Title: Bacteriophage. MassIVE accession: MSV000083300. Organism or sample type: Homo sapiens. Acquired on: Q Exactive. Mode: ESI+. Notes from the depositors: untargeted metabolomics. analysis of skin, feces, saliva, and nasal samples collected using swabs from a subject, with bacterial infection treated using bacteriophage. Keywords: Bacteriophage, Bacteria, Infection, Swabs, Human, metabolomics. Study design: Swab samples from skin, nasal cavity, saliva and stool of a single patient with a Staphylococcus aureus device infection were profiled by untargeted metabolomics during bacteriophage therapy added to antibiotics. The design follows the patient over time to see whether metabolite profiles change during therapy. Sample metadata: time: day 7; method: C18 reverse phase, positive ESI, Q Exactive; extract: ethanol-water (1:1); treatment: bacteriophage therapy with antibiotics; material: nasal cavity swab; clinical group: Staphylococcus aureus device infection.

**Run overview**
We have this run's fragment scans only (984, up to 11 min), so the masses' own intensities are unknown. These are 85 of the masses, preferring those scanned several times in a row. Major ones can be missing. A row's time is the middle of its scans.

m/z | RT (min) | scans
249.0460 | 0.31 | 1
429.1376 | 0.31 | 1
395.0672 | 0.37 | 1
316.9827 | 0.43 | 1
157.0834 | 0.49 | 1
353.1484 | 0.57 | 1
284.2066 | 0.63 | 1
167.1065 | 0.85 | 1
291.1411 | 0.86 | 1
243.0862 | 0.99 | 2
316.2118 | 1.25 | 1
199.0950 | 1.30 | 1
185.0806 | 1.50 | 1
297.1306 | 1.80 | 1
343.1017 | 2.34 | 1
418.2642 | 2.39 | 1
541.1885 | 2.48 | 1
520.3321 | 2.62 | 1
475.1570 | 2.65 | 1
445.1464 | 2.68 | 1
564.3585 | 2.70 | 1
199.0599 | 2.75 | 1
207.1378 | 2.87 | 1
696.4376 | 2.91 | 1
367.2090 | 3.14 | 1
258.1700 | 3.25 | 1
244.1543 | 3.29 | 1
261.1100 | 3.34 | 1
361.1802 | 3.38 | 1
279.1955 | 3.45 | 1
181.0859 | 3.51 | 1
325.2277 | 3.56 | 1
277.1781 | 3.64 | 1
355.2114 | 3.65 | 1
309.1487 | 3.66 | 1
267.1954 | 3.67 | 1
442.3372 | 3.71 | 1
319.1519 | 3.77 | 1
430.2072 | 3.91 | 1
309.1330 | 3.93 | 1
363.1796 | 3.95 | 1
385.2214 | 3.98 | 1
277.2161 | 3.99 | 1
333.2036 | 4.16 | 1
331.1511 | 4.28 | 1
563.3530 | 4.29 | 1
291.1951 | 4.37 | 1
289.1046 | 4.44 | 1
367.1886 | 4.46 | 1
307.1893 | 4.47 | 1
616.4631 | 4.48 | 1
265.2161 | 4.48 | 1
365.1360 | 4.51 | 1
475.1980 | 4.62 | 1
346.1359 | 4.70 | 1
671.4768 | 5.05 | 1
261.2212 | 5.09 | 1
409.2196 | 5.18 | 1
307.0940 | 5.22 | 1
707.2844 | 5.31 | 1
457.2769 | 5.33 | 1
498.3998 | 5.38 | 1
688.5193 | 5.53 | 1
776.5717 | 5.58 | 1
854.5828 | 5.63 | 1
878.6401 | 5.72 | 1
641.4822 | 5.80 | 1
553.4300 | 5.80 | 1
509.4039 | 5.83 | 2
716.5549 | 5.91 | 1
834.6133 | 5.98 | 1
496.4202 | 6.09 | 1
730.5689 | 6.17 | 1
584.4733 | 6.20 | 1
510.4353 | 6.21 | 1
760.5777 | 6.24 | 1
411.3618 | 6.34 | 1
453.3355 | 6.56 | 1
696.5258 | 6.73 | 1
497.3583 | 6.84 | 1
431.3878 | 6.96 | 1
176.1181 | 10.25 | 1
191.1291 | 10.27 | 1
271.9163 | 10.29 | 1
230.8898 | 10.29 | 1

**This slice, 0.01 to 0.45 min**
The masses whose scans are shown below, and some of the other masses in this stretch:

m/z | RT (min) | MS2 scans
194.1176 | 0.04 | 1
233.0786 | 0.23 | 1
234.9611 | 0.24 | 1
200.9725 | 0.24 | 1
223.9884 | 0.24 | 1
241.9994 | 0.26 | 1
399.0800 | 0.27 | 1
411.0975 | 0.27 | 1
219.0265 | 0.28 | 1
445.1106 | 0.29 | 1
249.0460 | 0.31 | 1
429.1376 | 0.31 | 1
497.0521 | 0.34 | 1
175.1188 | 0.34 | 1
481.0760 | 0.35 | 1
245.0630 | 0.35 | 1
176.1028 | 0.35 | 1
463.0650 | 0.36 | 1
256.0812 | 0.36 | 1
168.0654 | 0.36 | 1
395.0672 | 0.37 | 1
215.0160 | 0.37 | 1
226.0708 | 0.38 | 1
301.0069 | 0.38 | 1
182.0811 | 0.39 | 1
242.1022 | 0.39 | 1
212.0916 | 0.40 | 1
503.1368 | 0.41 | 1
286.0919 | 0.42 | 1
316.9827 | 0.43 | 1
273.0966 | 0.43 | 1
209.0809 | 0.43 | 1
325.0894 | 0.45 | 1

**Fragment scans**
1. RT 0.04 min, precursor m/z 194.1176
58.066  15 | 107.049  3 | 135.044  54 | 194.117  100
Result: Losses from the precursor: C3H9N to 135.044. Peaks explained: 135.044 C8H7O2+, 107.049 C7H7O+, 58.066 C3H8N+. Ion C11H16NO2+, likely [M]+ of C11H16NO2; structure open.
Candidates for C11H16NO2 [M]+, with the chance of each:
- (4-carboxyphenyl)methyl-trimethylazanium, C[N+](C)(C)Cc1ccc(C(=O)O)cc1 (0.52)
- (3-carboxyphenyl)methyl-trimethylazanium, C[N+](C)(C)Cc1cccc(C(=O)O)c1 (0.06)
- none of these (0.42)

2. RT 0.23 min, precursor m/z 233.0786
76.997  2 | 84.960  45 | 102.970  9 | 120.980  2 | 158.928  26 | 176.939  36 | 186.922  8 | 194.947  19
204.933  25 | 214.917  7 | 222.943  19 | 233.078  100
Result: Likely inorganic or metal-containing ion.

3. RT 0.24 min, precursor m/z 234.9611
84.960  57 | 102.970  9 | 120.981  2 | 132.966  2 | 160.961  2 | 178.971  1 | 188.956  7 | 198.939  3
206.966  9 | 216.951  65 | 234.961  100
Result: Likely inorganic or metal-containing ion.

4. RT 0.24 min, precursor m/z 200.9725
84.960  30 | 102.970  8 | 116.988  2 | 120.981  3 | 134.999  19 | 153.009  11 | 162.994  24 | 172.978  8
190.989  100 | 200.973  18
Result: Reads as calcium adduct ion (CaC8H3NO3+).

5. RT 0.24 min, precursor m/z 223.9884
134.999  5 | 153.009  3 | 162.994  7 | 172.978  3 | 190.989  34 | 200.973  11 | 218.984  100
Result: Likely metal adduct ion.

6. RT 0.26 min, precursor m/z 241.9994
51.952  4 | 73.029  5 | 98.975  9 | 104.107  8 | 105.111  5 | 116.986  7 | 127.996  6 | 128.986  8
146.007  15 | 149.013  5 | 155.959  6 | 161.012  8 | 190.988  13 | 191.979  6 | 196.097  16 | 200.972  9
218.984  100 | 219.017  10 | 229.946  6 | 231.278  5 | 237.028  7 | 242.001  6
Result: Likely inorganic or metal-containing ion.

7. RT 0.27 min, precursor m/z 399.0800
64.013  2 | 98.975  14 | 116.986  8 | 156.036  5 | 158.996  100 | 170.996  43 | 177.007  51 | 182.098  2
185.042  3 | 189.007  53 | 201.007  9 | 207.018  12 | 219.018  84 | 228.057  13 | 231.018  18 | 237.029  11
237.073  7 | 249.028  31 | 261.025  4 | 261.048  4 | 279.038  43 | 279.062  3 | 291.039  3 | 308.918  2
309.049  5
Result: Likely metal adduct ion.

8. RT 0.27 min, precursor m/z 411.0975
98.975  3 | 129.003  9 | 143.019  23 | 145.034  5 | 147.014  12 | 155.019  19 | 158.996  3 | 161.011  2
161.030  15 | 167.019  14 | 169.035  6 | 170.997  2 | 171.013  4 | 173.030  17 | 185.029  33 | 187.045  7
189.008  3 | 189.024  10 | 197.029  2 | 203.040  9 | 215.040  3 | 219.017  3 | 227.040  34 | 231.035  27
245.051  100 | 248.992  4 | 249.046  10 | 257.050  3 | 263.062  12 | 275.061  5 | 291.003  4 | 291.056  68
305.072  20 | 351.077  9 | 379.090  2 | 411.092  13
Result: Losses from the precursor: C6H10O5 to 249.046, C6H12O6 to 231.035.

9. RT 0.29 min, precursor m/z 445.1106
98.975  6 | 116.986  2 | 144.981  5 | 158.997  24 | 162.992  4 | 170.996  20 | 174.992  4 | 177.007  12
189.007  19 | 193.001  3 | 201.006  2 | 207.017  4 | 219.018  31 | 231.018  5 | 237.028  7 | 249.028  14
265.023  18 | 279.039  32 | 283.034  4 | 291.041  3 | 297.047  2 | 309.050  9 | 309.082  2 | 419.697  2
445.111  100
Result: Likely metal adduct ion.

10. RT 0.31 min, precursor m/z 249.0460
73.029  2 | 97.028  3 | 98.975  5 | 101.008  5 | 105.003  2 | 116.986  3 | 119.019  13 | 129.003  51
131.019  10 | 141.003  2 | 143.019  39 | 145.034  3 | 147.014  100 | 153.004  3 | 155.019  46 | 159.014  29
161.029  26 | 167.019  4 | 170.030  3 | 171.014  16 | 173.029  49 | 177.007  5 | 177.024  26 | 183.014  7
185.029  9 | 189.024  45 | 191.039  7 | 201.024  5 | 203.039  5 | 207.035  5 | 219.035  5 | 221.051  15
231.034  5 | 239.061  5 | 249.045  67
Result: Losses from the precursor: CO to 221.051, C2H4O2 to 189.024.

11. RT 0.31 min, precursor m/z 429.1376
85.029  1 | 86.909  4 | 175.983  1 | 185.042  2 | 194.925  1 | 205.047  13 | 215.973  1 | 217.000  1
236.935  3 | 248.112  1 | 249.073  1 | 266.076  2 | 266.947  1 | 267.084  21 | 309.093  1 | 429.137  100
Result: Losses from the precursor: C6H10O5 to 267.084. Peaks explained: 267.084 C11H16NaO6+, 205.047 C9H10NaO4+, 185.042 C6H10NaO5+. Ion C17H26NaO11+, likely [M+Na]+ of C17H26O11; structure open.
Candidates for C17H26O11 [M+Na]+, with the chance of each:
- COc1cc(C(O)C(O)CO)cc(OC)c1OC1OC(CO)C(O)C(O)C1O (0.48)
- none of these (0.52)

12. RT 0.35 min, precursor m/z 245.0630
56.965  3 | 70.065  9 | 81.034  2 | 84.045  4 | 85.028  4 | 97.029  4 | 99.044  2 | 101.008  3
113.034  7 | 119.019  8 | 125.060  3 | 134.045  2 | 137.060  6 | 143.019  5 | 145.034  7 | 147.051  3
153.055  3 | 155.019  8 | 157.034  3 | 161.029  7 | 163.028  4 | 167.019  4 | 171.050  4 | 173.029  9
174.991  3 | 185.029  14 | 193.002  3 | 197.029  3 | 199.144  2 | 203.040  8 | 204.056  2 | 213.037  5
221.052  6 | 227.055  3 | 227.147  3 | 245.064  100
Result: Losses from the precursor: CH4O to 213.037. Fragments with one fitting formula: 113.034 C4H5N2O2+, 85.028 C4H5O2+, 84.045 C4H6NO+, 81.034 C5H5O+, 70.065 C4H8N+.

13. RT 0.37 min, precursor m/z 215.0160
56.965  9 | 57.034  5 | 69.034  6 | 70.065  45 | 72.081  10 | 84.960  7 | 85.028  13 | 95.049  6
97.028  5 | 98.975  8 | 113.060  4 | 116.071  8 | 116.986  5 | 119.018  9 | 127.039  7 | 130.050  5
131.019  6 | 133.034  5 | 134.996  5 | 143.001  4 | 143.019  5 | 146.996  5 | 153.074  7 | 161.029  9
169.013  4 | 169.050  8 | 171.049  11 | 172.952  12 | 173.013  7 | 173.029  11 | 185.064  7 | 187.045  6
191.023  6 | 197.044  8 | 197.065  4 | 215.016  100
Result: Fragments with one fitting formula: 85.028 C4H5O2+, 57.034 C3H5O+.

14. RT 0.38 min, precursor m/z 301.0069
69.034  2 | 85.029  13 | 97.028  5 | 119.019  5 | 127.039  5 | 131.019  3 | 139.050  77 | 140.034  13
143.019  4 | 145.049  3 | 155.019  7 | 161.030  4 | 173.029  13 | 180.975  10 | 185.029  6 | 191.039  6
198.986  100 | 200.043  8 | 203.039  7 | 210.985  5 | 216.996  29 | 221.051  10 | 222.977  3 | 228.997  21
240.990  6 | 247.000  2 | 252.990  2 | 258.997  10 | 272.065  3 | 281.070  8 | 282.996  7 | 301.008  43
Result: Losses from the precursor: C2H2O to 258.997, SO3 to 221.051. Fragments with one fitting formula: 85.029 C4H5O2+.

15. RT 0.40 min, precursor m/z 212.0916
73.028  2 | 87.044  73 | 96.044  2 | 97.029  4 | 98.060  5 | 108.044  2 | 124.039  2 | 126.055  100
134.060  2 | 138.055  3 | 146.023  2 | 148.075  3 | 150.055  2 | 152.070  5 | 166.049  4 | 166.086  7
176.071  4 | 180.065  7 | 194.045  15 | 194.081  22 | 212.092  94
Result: Fragment formulas: 126.055 C6H8NO2+, 87.044 C4H7O2+. Ion C10H14NO4+, likely [M+H]+ of C10H13NO4; structure open.
Candidates for C10H13NO4 [M+H]+, with the chance of each:
- 4-(3-hydroxy-2-methyl-4-oxo-1-pyridinyl)butanoic acid, Cc1c(O)c(=O)ccn1CCCC(=O)O (0.12)
- 4-[5-hydroxy-2-(hydroxymethyl)pyridin-1-ium-1-yl]butanoate, O=C([O-])CCC[n+]1cc(O)ccc1CO (0.04)
- none of these (0.84)

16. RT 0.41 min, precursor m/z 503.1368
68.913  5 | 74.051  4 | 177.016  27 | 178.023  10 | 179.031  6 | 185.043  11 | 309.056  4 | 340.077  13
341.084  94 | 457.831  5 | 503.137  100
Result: Peaks explained: 341.084 C13H18NaO9+, 177.016 C7H6NaO4+. Ion C19H28NaO14+, likely [M+Na]+ of C19H28O14; structure open. Likely class: Organooxygen compounds.
Candidates for C19H28O14 [M+Na]+, with the chance of each:
- COc1cc(O)cc(OC2OC(CO)C(O)C(O)C2O)c1OC1OC(CO)C(O)C(O)C1O (in silico) (0.11)
- COc1c(OC2OC(CO)C(O)C(O)C2O)ccc(OC2OC(CO)C(O)C(O)C2O)c1O (in silico) (0.04)
- COc1cc(OC2OC(CO)C(O)C(O)C2O)cc(O)c1OC1OC(CO)C(O)C(O)C1O (in silico) (0.04)
- none of these (0.81)

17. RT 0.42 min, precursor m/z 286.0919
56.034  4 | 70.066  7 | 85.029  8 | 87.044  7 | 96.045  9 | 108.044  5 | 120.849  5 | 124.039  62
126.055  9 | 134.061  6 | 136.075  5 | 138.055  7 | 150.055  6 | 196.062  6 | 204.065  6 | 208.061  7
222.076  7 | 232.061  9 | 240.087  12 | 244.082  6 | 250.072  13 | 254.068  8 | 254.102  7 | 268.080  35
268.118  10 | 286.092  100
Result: Peaks explained: 250.072 C12H12NO5+, 240.087 C11H14NO5+, 124.039 C6H6NO2+, 96.045 C5H6NO+. Composition C12H16NO7+; not identified further.
Candidates for C12H15NO7 [M+H]+, with the chance of each:
- O=CC(O)C(O)C(O)C(O)COC(=O)c1ccncc1 (0.28)
- O=CC(OC(=O)c1ccncc1)C(O)C(O)C(O)CO (in silico) (0.09)
- none of these (0.63)

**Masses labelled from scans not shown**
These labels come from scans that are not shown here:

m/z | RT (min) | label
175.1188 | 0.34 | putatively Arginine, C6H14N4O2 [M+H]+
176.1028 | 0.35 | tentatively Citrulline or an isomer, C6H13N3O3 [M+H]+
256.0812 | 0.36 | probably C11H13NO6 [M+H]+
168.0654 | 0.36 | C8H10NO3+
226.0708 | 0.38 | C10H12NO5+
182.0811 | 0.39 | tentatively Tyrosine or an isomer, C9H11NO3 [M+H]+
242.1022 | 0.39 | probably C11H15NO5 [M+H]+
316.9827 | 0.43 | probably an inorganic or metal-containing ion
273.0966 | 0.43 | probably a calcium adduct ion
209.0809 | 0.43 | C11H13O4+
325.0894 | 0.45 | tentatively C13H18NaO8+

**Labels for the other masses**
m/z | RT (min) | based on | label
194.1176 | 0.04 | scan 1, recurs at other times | probably C11H16NO2 [M]+ (perhaps background, or a peak's tail)
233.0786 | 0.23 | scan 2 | probably an inorganic or metal-containing ion
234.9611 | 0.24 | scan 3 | probably an inorganic or metal-containing ion
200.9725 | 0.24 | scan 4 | probably a calcium adduct ion
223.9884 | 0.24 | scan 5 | probably a metal adduct ion
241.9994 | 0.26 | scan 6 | probably an inorganic or metal-containing ion
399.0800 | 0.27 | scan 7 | probably a metal adduct ion
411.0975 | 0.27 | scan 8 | unknown
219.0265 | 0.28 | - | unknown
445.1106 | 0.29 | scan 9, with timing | probably [M+K]+ of the molecule that gives 429.1376 (C17H26O11)
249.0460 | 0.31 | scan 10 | unknown
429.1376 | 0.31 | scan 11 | probably C17H26O11 [M+Na]+
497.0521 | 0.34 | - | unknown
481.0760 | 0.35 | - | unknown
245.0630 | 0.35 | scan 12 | unknown
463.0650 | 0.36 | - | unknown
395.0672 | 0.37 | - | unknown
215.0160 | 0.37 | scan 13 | unknown
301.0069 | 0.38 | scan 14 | unknown
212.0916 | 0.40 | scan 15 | probably C10H13NO4 [M+H]+
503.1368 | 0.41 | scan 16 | probably C19H28O14 [M+Na]+
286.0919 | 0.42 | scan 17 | C12H16NO7+

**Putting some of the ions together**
- At 0.31 min, 2 masses probably come from one molecule, C17H26O11: 429.1376 [M+Na]+ and 445.1106 [M+K]+.